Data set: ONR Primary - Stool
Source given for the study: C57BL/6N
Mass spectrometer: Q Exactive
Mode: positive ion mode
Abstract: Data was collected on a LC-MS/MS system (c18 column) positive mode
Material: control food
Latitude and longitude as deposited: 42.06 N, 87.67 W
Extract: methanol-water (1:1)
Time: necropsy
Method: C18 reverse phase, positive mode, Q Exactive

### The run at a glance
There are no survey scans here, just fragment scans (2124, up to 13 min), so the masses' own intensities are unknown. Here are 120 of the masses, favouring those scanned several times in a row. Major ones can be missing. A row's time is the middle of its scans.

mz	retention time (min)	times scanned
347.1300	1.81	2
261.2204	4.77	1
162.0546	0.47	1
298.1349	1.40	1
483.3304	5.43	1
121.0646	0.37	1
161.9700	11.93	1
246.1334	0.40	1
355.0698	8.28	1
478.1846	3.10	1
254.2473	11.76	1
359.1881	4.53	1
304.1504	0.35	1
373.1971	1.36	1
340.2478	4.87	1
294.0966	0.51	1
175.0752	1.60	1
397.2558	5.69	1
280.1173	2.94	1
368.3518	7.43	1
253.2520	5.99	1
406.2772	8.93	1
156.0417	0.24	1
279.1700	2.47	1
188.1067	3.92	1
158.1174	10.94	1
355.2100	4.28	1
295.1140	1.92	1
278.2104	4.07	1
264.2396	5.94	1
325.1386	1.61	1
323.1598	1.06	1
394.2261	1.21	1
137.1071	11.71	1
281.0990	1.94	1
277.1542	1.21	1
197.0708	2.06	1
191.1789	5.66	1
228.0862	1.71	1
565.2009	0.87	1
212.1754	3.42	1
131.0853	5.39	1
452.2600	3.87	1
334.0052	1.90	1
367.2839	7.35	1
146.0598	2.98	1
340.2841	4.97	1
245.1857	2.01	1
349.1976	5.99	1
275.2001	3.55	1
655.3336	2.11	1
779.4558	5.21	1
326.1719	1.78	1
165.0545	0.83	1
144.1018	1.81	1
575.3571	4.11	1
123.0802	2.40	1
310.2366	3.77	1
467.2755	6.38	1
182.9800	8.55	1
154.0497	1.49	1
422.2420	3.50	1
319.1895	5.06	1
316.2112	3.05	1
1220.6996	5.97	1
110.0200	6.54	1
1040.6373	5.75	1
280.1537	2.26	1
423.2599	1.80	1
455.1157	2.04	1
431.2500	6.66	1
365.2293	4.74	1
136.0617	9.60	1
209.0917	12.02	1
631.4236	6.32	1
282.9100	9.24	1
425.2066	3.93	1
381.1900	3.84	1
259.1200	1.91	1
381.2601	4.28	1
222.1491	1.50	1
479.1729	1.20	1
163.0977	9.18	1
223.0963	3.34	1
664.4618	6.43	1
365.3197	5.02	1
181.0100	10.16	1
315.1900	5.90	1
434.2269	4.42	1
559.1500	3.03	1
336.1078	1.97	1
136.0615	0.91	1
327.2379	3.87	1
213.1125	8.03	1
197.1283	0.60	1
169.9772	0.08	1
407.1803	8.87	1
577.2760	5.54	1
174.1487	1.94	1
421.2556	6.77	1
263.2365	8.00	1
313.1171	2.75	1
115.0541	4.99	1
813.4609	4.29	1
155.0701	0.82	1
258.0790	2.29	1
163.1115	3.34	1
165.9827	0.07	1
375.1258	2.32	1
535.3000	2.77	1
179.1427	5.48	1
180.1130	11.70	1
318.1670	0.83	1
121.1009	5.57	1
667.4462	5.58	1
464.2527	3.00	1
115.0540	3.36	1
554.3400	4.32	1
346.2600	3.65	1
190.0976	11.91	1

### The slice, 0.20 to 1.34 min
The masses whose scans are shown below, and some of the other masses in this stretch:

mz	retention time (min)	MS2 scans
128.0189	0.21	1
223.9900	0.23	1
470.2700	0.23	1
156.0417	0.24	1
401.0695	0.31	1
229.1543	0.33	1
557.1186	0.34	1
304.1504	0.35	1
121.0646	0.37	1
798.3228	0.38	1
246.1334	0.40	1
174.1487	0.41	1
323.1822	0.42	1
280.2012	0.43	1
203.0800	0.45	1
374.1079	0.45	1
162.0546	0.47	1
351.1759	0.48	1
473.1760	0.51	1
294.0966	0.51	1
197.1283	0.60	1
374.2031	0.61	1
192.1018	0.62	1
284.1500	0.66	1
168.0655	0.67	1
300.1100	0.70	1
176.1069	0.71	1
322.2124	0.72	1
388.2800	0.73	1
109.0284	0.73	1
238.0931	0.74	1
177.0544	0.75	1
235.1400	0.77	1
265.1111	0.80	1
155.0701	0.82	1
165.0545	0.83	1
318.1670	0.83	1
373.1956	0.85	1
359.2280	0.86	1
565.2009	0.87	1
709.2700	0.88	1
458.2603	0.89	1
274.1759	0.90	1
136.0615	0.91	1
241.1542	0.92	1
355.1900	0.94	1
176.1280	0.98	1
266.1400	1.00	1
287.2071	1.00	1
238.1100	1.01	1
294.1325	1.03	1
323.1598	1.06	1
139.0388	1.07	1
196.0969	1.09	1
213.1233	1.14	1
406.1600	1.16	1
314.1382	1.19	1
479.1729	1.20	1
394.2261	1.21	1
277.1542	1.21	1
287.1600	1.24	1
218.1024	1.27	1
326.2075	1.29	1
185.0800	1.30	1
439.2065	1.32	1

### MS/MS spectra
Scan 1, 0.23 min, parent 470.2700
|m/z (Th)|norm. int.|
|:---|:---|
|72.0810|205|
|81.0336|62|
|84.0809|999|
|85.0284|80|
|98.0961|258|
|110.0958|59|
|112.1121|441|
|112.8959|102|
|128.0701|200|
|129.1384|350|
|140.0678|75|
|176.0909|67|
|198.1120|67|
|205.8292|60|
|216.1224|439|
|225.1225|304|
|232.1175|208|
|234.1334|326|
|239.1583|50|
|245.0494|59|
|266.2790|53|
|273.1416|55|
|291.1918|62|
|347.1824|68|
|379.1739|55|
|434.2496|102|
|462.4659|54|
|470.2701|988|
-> Tentatively O=C(CNCCCCNCCCNCC(=O)C(O)C(O)C(O)CO)C(O)C(O)C(O)CO (C19H39N3O10, [M+H]+). Class: Organooxygen compounds.
Annotated peaks: 72.0810 C4H10N+ | 81.0336 C5H5O+ | 84.0809 C5H10N+ | 85.0284 C4H5O2+ | 98.0961 C6H12N+ | 110.0958 C7H12N+ | 112.1121 C7H14N+ | 128.0701 C6H10NO2+ | 129.1384 C7H17N2+ | 176.0909 C7H14NO4+ | 198.1120 C10H16NO3+ | 216.1224 C10H18NO4+ | 225.1225 C11H17N2O3+ | 232.1175 C10H18NO5+ | 234.1334 C10H20NO5+ | 245.0494 C6H13O10+ | 291.1918 C13H27N2O5+ | 434.2496 C19H36N3O8+ (2 H2O lost) | 470.2701 C19H40N3O10+ (precursor)
Chance of each structure for C19H39N3O10 [M+H]+: O=C(CNCCCCNCCCNCC(=O)C(O)C(O)C(O)CO)C(O)C(O)C(O)CO, p=0.50 | NCCCNCCCCNCC(=O)C(O)C(OC1OC(CO)C(O)C(O)C1O)C(O)CO (in silico), p=0.03 | not listed, p=0.47

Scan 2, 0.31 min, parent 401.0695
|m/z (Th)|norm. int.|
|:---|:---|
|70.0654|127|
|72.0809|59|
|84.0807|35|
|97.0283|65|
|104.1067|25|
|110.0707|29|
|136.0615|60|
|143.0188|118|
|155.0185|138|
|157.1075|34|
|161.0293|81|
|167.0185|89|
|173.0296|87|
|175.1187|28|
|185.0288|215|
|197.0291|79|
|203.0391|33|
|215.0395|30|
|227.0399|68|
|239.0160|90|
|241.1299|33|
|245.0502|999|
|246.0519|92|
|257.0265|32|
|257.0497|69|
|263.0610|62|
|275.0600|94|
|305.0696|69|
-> By mass alone: 136.0615 C5H6N5+, 97.0283 C5H5O2+, 72.0809 C4H10N+, 70.0654 C4H8N+. Tentative formulas, best first: C10H18N4O11P+ 0.47. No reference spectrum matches.

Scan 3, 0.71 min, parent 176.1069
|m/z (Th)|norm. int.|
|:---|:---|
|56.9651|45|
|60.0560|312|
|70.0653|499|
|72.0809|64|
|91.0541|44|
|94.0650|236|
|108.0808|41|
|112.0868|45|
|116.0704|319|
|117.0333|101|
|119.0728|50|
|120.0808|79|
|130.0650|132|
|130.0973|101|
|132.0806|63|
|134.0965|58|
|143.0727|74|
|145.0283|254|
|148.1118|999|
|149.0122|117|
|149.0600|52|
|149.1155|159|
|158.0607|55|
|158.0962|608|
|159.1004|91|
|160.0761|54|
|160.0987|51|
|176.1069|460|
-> Ion formula C11H14NO+; adduct and structure open.
Annotated peaks: 70.0653 C4H8N+ | 72.0809 C4H10N+ | 91.0541 C7H7+ (C4H7NO lost) | 94.0650 C6H8N+ (C5H6O lost) | 108.0808 C7H10N+ (C4H4O lost) | 117.0333 C8H5O+ (C3H9N lost) | 120.0808 C8H10N+ (C3H4O lost) | 130.0650 C9H8N+ (C2H6O lost) | 132.0806 C9H10N+ (C2H4O lost) | 134.0965 C9H12N+ (C2H2O lost) | 148.1118 C10H14N+ (CO lost) | 158.0962 C11H12N+ (H2O lost) | 160.0761 C10H10NO+ (CH4 lost) | 176.1069 C11H14NO+ (precursor)

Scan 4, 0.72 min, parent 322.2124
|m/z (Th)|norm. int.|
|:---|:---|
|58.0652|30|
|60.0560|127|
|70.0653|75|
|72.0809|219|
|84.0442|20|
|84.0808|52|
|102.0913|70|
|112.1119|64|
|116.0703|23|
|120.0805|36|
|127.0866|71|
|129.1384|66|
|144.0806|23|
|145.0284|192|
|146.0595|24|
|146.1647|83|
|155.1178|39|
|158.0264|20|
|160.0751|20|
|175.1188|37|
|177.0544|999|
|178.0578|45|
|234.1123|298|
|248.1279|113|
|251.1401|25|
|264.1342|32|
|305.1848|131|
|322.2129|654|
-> Ion C17H28N3O3+, likely [M+H]+ of C17H27N3O3; structure open.
Annotated peaks: 70.0653 C4H8N+ | 72.0809 C4H10N+ | 84.0808 C5H10N+ | 102.0913 C5H12NO+ | 112.1119 C7H14N+ | 127.0866 C6H11N2O+ | 129.1384 C7H17N2+ | 145.0284 C9H5O2+ | 146.1647 C7H20N3+ | 177.0544 C10H9O3+ | 234.1123 C13H16NO3+ (C4H12N2 lost) | 248.1279 C14H18NO3+ (C3H10N2 lost) | 305.1848 C17H25N2O3+ (NH3 lost) | 322.2129 C17H28N3O3+ (precursor)
Chance of each structure for C17H27N3O3 [M+H]+: COc1cc(C=CC(=O)NCCCNCCCCN)ccc1O (in silico), p=0.18 | COc1cc(C=CC(=O)NCCCCNCCCN)ccc1O, p=0.16 | not listed, p=0.66

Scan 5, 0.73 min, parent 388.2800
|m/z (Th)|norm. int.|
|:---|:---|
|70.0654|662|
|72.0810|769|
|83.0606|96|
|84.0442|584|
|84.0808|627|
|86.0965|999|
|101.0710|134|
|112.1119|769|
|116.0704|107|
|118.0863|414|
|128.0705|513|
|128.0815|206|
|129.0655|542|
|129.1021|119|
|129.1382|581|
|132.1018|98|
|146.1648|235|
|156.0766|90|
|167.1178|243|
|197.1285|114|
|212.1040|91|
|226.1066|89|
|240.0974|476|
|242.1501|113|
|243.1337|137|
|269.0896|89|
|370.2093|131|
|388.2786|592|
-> Best ion formula, uncertain: C19H38N3O5+.
Annotated peaks: 70.0654 C4H8N+ | 72.0810 C4H10N+ | 83.0606 C4H7N2+ | 84.0442 C4H6NO+ | 84.0808 C5H10N+ | 86.0965 C5H12N+ | 101.0710 C4H9N2O+ | 112.1119 C7H14N+ | 116.0704 C5H10NO2+ | 118.0863 C5H12NO2+ | 128.0705 C6H10NO2+ | 128.0815 C5H10N3O+ | 129.0655 C5H9N2O2+ | 129.1021 C6H13N2O+ | 129.1382 C7H17N2+ | 132.1018 C6H14NO2+ | 146.1648 C7H20N3+ | 156.0766 C6H10N3O2+ | 167.1178 C9H15N2O+ | 197.1285 C10H17N2O2+ | 242.1501 C11H20N3O3+ | 243.1337 C11H19N2O4+ | 388.2786 C19H38N3O5+ (precursor)

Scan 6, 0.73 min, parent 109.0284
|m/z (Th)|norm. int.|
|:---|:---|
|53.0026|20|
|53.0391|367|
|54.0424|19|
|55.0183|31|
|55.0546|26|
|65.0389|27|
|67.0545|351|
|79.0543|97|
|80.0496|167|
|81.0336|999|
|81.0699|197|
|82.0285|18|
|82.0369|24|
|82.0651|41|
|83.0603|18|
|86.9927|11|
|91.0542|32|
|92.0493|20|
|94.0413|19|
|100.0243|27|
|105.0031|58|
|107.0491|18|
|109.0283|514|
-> Tentatively 5-Hydroxymethyl-2-furancarboxaldehyde, O=Cc1ccc(CO)o1 or a related isomer (C6H6O3, [M+H-H2O]+).
Annotated peaks: 53.0391 C4H5+ (C2O2 lost) | 81.0336 C5H5O+ (CO lost) | 109.0283 C6H5O2+ (precursor)
Chance of each structure: 5-Hydroxymethyl-2-furancarboxaldehyde, O=Cc1ccc(CO)o1 as [M+H-H2O]+, p=0.26 | 1,4-benzoquinone, O=C1C=CC(=O)C=C1 as [M+H]+, p=0.04 | not listed, p=0.70

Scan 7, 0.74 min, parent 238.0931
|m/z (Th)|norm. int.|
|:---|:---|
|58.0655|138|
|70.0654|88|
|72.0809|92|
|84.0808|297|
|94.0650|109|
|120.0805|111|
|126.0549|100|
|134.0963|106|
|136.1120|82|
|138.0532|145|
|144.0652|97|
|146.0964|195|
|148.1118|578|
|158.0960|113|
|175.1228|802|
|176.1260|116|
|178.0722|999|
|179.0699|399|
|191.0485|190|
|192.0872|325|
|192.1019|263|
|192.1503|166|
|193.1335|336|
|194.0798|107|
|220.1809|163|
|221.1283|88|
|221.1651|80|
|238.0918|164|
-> Best ion formula, uncertain: C9H12N5O3+. This spectrum alone may not be enough to confirm it.

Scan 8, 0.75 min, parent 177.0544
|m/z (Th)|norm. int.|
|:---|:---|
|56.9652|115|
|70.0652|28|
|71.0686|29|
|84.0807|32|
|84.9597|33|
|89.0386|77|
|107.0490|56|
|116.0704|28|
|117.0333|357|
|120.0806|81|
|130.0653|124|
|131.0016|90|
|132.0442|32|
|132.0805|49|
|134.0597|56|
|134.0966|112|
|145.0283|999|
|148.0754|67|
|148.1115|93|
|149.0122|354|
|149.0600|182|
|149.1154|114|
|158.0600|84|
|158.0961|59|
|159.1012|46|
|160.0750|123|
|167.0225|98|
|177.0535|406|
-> Ion C10H9O3+, likely [M+H]+ of C10H8O3; structure open.
Annotated peaks: 89.0386 C7H5+ (C3H4O3 lost) | 107.0490 C7H7O+ (C3H2O2 lost) | 117.0333 C8H5O+ (C2H4O2 lost) | 145.0283 C9H5O2+ (CH4O lost) | 149.0600 C9H9O2+ (CO lost) | 177.0535 C10H9O3+ (precursor)

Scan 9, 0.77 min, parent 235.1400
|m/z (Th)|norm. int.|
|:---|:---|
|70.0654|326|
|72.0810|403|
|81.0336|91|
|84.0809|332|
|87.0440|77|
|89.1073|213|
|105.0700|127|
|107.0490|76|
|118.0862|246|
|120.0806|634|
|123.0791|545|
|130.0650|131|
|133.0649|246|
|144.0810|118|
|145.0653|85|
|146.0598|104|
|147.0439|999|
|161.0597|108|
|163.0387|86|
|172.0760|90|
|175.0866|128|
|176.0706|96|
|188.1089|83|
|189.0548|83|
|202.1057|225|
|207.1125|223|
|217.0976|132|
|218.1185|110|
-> By mass alone: 118.0862 C5H12NO2+, 89.1073 C4H13N2+, 87.0440 C4H7O2+, 84.0809 C5H10N+, 81.0336 C5H5O+, 72.0810 C4H10N+, 70.0654 C4H8N+. Formula: undetermined. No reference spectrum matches.

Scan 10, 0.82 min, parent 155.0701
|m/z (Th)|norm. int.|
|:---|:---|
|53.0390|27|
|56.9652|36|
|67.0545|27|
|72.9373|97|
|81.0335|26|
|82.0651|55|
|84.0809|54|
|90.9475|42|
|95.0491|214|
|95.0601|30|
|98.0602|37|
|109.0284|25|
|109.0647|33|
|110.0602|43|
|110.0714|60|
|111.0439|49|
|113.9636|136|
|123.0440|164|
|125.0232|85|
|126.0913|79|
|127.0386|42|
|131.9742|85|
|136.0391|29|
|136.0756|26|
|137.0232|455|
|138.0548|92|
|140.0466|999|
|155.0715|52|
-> Ion C8H11O3+, likely [M+H]+ of C8H10O3; structure open.
Annotated peaks: 95.0491 C6H7O+ (C2H4O2 lost) | 111.0439 C6H7O2+ (C2H4O lost) | 123.0440 C7H7O2+ (CH4O lost) | 125.0232 C6H5O3+ (C2H6 lost) | 127.0386 C6H7O3+ (C2H4 lost) | 140.0466 C7H8O3+• | 155.0715 C8H11O3+ (precursor)
Chance of each structure for C8H10O3 [M+H]+: Syringol, COc1cccc(OC)c1O, p=0.34 | 2,4-Dimethoxyphenol, COc1ccc(O)c(OC)c1, p=0.05 | 2,5-Dimethoxyphenol, COc1ccc(OC)c(O)c1, p=0.04 | not listed, p=0.57

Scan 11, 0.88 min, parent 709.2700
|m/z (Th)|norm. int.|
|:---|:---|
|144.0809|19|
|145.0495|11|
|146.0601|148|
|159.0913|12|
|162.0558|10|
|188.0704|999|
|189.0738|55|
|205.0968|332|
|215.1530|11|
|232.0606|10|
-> Tentative formulas, best first: C35H41N4O12+ 0.12. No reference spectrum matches.

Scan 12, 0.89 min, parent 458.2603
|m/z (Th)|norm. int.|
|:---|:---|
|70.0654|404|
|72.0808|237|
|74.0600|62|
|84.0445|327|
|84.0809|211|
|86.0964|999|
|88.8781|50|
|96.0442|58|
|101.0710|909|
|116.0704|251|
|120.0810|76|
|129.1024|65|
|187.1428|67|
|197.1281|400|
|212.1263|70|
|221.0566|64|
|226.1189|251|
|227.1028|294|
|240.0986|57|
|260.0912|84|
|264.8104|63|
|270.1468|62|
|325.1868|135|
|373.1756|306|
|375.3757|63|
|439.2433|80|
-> Ion C20H36N5O7+, likely [M+H]+ of C20H35N5O7; structure open.
Annotated peaks: 70.0654 C4H8N+ | 72.0808 C4H10N+ | 74.0600 C3H8NO+ | 84.0445 C4H6NO+ | 84.0809 C5H10N+ | 86.0964 C5H12N+ | 96.0442 C5H6NO+ | 101.0710 C4H9N2O+ | 116.0704 C5H10NO2+ | 120.0810 C8H10N+ | 129.1024 C6H13N2O+ | 197.1281 C10H17N2O2+ | 226.1189 C10H16N3O3+ | 227.1028 C10H15N2O4+ | 325.1868 C15H25N4O4+
Chance of each structure for C20H35N5O7 [M+H]+: CC(C)CC(N)C(=O)NC(C(=O)NC(CCC(N)=O)C(=O)N1CCCC1C(=O)O)C(C)O (in silico), p=0.07 | CCC(C)C(N)C(=O)NC(C(=O)NC(CCC(N)=O)C(=O)N1CCCC1C(=O)O)C(C)O (in silico), p=0.04 | not listed, p=0.89

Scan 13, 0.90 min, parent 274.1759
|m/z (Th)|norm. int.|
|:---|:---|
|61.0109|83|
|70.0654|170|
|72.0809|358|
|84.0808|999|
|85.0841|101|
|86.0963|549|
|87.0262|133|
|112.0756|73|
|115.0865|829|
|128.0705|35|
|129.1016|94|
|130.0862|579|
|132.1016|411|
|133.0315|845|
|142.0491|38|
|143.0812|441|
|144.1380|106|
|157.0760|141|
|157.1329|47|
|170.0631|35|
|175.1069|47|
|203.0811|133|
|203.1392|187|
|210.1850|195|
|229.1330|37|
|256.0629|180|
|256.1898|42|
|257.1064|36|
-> Ion C12H24N3O4+, likely [M+H]+ of C12H23N3O4; structure open.
Annotated peaks: 70.0654 C4H8N+ | 72.0809 C4H10N+ | 84.0808 C5H10N+ | 86.0963 C5H12N+ | 112.0756 C6H10NO+ | 115.0865 C5H11N2O+ | 129.1016 C6H13N2O+ | 130.0862 C6H12NO2+ | 132.1016 C6H14NO2+ | 143.0812 C6H11N2O2+ | 144.1380 C8H18NO+ | 157.0760 C10H9N2+ | 157.1329 C8H17N2O+ | 175.1069 C7H15N2O3+ (C5H9NO lost) | 203.1392 C9H19N2O3+ (C3H5NO lost)
Chance of each structure for C12H23N3O4 [M+H]+: Ala-Ala-Leu, CC(C)CC(NC(=O)C(C)NC(=O)C(C)N)C(=O)O, p=0.07 | Ala-Ala-Ile, CCC(C)C(NC(=O)C(C)NC(=O)C(C)N)C(=O)O, p=0.03 | not listed, p=0.90

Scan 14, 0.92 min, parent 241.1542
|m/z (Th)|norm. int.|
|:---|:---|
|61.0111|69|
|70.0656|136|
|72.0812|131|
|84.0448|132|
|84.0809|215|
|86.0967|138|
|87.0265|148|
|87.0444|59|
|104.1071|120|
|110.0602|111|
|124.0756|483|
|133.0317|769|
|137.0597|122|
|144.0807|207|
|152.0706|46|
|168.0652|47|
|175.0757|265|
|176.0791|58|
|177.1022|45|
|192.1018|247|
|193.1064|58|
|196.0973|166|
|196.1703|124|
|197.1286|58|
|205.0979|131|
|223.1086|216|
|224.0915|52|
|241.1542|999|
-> Best ion formula, uncertain: C12H21N2O3+.
Annotated peaks: 70.0656 C4H8N+ | 72.0812 C4H10N+ | 84.0448 C4H6NO+ | 84.0809 C5H10N+ | 86.0967 C5H12N+ | 87.0444 C4H7O2+ | 104.1071 C5H14NO+ | 110.0602 C6H8NO+ | 124.0756 C7H10NO+ | 137.0597 C8H9O2+ | 144.0807 C10H10N+ | 152.0706 C8H10NO2+ (C4H11NO lost) | 168.0652 C8H10NO3+ (C4H11N lost) | 177.1022 C10H13N2O+ | 192.1018 C11H14NO2+ | 196.0973 C10H14NO3+ (C2H7N lost) | 197.1286 C10H17N2O2+ (C2H4O lost) | 241.1542 C12H21N2O3+ (precursor)

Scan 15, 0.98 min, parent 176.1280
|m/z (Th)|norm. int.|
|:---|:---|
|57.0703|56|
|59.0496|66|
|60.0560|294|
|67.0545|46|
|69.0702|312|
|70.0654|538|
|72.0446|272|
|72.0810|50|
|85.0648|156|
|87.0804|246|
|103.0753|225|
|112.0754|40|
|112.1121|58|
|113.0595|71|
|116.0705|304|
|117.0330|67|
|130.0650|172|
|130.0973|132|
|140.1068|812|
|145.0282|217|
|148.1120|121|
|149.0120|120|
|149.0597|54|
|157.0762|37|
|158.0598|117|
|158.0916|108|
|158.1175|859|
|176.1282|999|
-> Ion C8H18NO3+, likely [M+H]+ of C8H17NO3; structure open.
Annotated peaks: 57.0703 C4H9+ | 59.0496 C3H7O+ | 67.0545 C5H7+ | 69.0702 C5H9+ | 70.0654 C4H8N+ | 72.0446 C3H6NO+ | 72.0810 C4H10N+ | 85.0648 C5H9O+ (C3H9NO2 lost) | 87.0804 C5H11O+ (C3H7NO2 lost) | 103.0753 C5H11O2+ (C3H7NO lost) | 112.0754 C6H10NO+ | 112.1121 C7H14N+ (CH2O2 + H2O lost) | 113.0595 C6H9O2+ | 116.0705 C5H10NO2+ (C3H8O lost) | 140.1068 C8H14NO+ (2 H2O lost) | 158.1175 C8H16NO2+ (H2O lost) | 176.1282 C8H18NO3+ (precursor)

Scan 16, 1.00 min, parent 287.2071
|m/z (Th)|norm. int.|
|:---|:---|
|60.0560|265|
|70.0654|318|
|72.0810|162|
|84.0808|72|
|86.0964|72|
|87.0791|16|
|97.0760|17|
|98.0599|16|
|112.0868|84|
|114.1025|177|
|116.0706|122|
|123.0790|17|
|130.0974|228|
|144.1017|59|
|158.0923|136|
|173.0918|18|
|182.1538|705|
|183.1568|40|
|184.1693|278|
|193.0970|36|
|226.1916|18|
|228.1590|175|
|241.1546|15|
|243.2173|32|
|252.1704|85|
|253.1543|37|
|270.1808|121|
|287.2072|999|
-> Ion C13H27N4O3+, likely [M+H]+ of C13H26N4O3; structure open. Class: Carboxylic acids and derivatives.
Annotated peaks: 70.0654 C4H8N+ | 72.0810 C4H10N+ | 84.0808 C5H10N+ | 86.0964 C5H12N+ | 112.0868 C5H10N3+ | 114.1025 C5H12N3+ | 116.0706 C5H10NO2+ | 130.0974 C5H12N3O+ | 144.1017 C7H14NO2+ | 158.0923 C6H12N3O2+ | 182.1538 C11H20NO+ | 184.1693 C11H22NO+ | 228.1590 C12H22NO3+ (CH5N3 lost) | 243.2173 C12H27N4O+ (CO2 lost) | 252.1704 C13H22N3O2+ (H2O + NH3 lost) | 270.1808 C13H24N3O3+ (NH3 lost) | 287.2072 C13H27N4O3+ (precursor)

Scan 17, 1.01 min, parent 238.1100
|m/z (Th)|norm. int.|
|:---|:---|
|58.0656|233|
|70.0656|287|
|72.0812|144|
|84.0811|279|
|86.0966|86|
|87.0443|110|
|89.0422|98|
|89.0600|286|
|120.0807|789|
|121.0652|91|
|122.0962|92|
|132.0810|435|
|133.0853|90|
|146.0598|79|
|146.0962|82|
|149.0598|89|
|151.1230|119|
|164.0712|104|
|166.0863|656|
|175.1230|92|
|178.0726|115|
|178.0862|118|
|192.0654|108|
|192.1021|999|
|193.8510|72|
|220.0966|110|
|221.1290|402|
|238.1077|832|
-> By mass alone: 151.1230 C9H15N2+, 146.0962 C10H12N+, 132.0810 C9H10N+, 122.0962 C8H12N+, 120.0807 C8H10N+, 89.0600 C4H9O2+, 87.0443 C4H7O2+, 86.0966 C5H12N+, 84.0811 C5H10N+, 72.0812 C4H10N+, 70.0656 C4H8N+, 58.0656 C3H8N+. Formula: undetermined. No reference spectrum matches.

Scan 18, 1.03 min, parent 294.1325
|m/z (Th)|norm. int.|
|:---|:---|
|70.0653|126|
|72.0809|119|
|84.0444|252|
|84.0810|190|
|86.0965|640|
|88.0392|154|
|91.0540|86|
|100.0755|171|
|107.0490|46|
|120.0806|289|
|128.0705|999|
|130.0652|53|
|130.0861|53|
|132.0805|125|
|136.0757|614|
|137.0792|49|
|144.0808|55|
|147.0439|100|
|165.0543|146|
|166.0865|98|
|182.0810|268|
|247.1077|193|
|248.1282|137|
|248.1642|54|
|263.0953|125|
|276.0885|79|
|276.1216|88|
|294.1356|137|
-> Best ion formula, uncertain: C15H20NO5+. This scan alone may not settle the call.
Annotated peaks: 70.0653 C4H8N+ | 72.0809 C4H10N+ | 84.0444 C4H6NO+ | 84.0810 C5H10N+ | 86.0965 C5H12N+ | 88.0392 C3H6NO2+ | 91.0540 C7H7+ | 100.0755 C5H10NO+ | 107.0490 C7H7O+ | 120.0806 C8H10N+ | 128.0705 C6H10NO2+ | 130.0652 C9H8N+ | 130.0861 C6H12NO2+ | 132.0805 C9H10N+ | 136.0757 C8H10NO+ | 144.0808 C10H10N+ | 147.0439 C9H7O2+ | 165.0543 C9H9O3+ | 166.0865 C9H12NO2+ | 182.0810 C9H12NO3+ | 248.1282 C14H18NO3+ (CH2O2 lost) | 276.1216 C15H18NO4+ (H2O lost) | 294.1356 C15H20NO5+ (precursor)

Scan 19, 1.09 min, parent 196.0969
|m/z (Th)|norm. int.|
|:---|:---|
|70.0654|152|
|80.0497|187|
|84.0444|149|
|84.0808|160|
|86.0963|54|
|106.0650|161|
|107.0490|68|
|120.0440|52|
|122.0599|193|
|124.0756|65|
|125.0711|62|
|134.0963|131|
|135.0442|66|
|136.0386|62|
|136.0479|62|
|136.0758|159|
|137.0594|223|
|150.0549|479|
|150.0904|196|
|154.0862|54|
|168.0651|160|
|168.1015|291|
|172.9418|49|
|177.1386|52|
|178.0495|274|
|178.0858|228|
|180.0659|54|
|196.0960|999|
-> Ion C10H14NO3+, likely [M+H]+ of C10H13NO3; structure open.
Annotated peaks: 70.0654 C4H8N+ | 80.0497 C5H6N+ | 84.0444 C4H6NO+ | 84.0808 C5H10N+ | 106.0650 C7H8N+ (C3H6O3 lost) | 107.0490 C7H7O+ (C3H7NO2 lost) | 120.0440 C7H6NO+ (C3H8O2 lost) | 122.0599 C7H8NO+ (C3H6O2 lost) | 124.0756 C7H10NO+ (C3H4O2 lost) | 134.0963 C9H12N+ (CH2O3 lost) | 135.0442 C8H7O2+ (C2H7NO lost) | 136.0386 C7H6NO2+ (C3H8O lost) | 136.0758 C8H10NO+ (C2H4O2 lost) | 137.0594 C8H9O2+ (C2H5NO lost) | 150.0549 C8H8NO2+ (C2H6O lost) | 150.0904 C9H12NO+ (CH2O2 lost) | 154.0862 C8H12NO2+ (C2H2O lost) | 168.0651 C8H10NO3+ (C2H4 lost) | 168.1015 C9H14NO2+ (CO lost) | 178.0858 C10H12NO2+ (H2O lost) | 180.0659 C9H10NO3+ (CH4 lost) | 196.0960 C10H14NO3+ (precursor)
Chance of each structure for C10H13NO3 [M+H]+: N-Acetyldopamine, CC(=O)NCCc1ccc(O)c(O)c1, p=0.20 | not listed, p=0.80

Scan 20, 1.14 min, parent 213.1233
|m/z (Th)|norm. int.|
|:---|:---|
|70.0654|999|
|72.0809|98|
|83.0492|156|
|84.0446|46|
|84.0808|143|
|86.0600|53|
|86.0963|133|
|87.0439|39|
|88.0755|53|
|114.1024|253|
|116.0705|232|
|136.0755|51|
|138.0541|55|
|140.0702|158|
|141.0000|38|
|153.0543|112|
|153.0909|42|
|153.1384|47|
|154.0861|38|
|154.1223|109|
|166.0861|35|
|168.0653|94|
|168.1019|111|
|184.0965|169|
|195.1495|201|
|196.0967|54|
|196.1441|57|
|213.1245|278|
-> Likely Pro-Pro, O=C(O)C1CCCN1C(=O)C1CCCN1 or a close isomer (C10H16N2O3, [M+H]+). Class: Carboxylic acids and derivatives.
Annotated peaks: 70.0654 C4H8N+ | 72.0809 C4H10N+ | 83.0492 C5H7O+ | 84.0446 C4H6NO+ | 84.0808 C5H10N+ | 86.0600 C4H8NO+ | 86.0963 C5H12N+ | 88.0755 C4H10NO+ | 116.0705 C5H10NO2+ (C5H7NO lost) | 136.0755 C8H10NO+ (C2H7NO2 lost) | 138.0541 C7H8NO2+ (C3H9NO lost) | 140.0702 C7H10NO2+ (C3H7NO lost) | 153.0543 C8H9O3+ (C2H8N2 lost) | 153.0909 C9H13O2+ (CH4N2O lost) | 154.1223 C9H16NO+ (CHNO2 lost) | 168.0653 C8H10NO3+ (C2H7N lost) | 168.1019 C9H14NO2+ (CH3NO lost) | 184.0965 C9H14NO3+ (CH3N lost) | 196.0967 C10H14NO3+ (NH3 lost) | 213.1245 C10H17N2O3+ (precursor)

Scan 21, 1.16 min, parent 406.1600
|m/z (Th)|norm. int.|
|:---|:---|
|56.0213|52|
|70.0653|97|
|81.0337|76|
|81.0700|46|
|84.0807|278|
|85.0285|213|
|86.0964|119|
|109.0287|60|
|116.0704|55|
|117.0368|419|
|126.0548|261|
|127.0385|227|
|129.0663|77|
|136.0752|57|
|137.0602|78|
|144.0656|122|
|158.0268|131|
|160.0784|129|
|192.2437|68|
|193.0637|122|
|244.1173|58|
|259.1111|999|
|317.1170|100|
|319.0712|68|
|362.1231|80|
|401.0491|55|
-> By mass alone: 144.0656 C6H10NO3+, 137.0602 C8H9O2+, 129.0663 C5H9N2O2+, 127.0385 C6H7O3+, 126.0548 C6H8NO2+, 116.0704 C5H10NO2+, 109.0287 C6H5O2+, 86.0964 C5H12N+, 85.0285 C4H5O2+, 84.0807 C5H10N+, 81.0337 C5H5O+, 70.0653 C4H8N+. Formula: undetermined. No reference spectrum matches.

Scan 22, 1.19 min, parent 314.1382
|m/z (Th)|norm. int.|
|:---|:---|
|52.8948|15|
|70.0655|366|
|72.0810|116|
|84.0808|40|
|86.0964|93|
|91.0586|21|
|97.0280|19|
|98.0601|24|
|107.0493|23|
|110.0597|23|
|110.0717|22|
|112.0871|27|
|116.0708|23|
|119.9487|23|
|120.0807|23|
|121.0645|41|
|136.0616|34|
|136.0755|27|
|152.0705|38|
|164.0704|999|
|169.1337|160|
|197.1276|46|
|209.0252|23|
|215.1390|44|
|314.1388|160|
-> Best ion formula, uncertain: C18H20NO4+.
Annotated peaks: 70.0655 C4H8N+ | 72.0810 C4H10N+ | 84.0808 C5H10N+ | 86.0964 C5H12N+ | 121.0645 C8H9O+ | 164.0704 C9H10NO2+ | 314.1388 C18H20NO4+ (precursor)

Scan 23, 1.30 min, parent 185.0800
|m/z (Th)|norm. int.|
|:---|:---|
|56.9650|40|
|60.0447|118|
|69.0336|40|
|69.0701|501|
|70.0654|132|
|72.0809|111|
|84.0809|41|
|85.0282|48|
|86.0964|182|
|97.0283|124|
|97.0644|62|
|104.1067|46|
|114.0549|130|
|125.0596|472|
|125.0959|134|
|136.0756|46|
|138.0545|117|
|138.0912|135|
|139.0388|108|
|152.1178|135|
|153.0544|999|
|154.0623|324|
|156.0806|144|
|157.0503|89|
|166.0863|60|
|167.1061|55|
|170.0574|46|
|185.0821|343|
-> Mass differences fit CH4O to 153.0544, C2H6O to 139.0388, C2H4O2 to 125.0596. By mass alone: 153.0544 C8H9O3+, 139.0388 C7H7O3+, 138.0545 C7H8NO2+, 125.0959 C8H13O+, 125.0596 C7H9O2+, 114.0549 C5H8NO2+, 97.0644 C6H9O+, 97.0283 C5H5O2+, 69.0701 C5H9+, 60.0447 C2H6NO+. Formula: undetermined. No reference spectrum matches.

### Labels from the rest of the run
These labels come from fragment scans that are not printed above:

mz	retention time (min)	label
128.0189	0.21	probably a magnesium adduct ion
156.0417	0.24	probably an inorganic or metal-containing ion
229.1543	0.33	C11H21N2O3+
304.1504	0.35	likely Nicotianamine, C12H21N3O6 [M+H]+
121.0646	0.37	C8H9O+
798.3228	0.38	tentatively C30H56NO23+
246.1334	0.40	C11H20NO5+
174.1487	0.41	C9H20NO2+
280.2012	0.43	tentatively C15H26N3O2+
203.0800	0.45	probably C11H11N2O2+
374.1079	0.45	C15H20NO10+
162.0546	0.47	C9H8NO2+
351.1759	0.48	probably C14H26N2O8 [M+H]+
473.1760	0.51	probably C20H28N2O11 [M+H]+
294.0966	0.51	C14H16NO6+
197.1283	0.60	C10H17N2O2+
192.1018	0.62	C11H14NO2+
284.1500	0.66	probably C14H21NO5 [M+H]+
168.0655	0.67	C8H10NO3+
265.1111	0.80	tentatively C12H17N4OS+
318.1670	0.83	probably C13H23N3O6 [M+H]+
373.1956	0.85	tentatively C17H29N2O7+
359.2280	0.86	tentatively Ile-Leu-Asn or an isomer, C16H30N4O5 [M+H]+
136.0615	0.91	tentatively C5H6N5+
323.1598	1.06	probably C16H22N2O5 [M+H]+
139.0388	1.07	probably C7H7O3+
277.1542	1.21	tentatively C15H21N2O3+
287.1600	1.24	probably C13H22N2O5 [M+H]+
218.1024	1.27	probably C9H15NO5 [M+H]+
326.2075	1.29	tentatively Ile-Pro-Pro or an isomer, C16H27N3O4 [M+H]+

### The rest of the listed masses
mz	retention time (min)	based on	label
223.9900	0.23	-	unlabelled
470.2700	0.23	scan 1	tentatively O=C(CNCCCCNCCCNCC(=O)C(O)C(O)C(O)CO)C(O)C(O)C(O)CO, C19H39N3O10 [M+H]+
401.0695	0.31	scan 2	unlabelled
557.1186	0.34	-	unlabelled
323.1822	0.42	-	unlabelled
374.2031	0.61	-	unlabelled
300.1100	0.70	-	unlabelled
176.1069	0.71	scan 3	C11H14NO+
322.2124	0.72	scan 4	probably C17H27N3O3 [M+H]+
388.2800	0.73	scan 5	tentatively C19H38N3O5+
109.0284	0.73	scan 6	tentatively 5-Hydroxymethyl-2-furancarboxaldehyde or an isomer, C6H6O3 [M+H-H2O]+
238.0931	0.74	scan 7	tentatively C9H12N5O3+
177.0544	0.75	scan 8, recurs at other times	probably C10H8O3 [M+H]+ (perhaps background, or a peak's tail)
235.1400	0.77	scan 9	unlabelled
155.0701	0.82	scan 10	probably C8H10O3 [M+H]+
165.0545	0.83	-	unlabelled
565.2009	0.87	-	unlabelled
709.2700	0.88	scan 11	unlabelled
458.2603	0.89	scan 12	probably C20H35N5O7 [M+H]+
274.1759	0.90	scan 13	probably C12H23N3O4 [M+H]+
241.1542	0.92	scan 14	tentatively C12H21N2O3+
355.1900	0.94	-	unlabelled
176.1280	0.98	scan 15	probably C8H17NO3 [M+H]+
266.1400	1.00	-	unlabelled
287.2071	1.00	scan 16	probably C13H26N4O3 [M+H]+
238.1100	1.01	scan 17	unlabelled
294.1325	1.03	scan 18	tentatively C15H20NO5+
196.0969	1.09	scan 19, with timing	probably [M+H-NH3]+ of the molecule that gives 213.1233 (likely Pro-Pro or an isomer)
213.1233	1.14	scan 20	likely Pro-Pro or an isomer, C10H16N2O3 [M+H]+
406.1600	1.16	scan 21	unlabelled
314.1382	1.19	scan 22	tentatively C18H20NO4+
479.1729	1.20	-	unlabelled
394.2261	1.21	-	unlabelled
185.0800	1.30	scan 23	unlabelled
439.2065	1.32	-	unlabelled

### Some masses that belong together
- At 1.14 min, 2 masses probably come from one molecule, likely Pro-Pro or an isomer (C10H16N2O3): 213.1233 [M+H]+ and 196.0969 [M+H-NH3]+.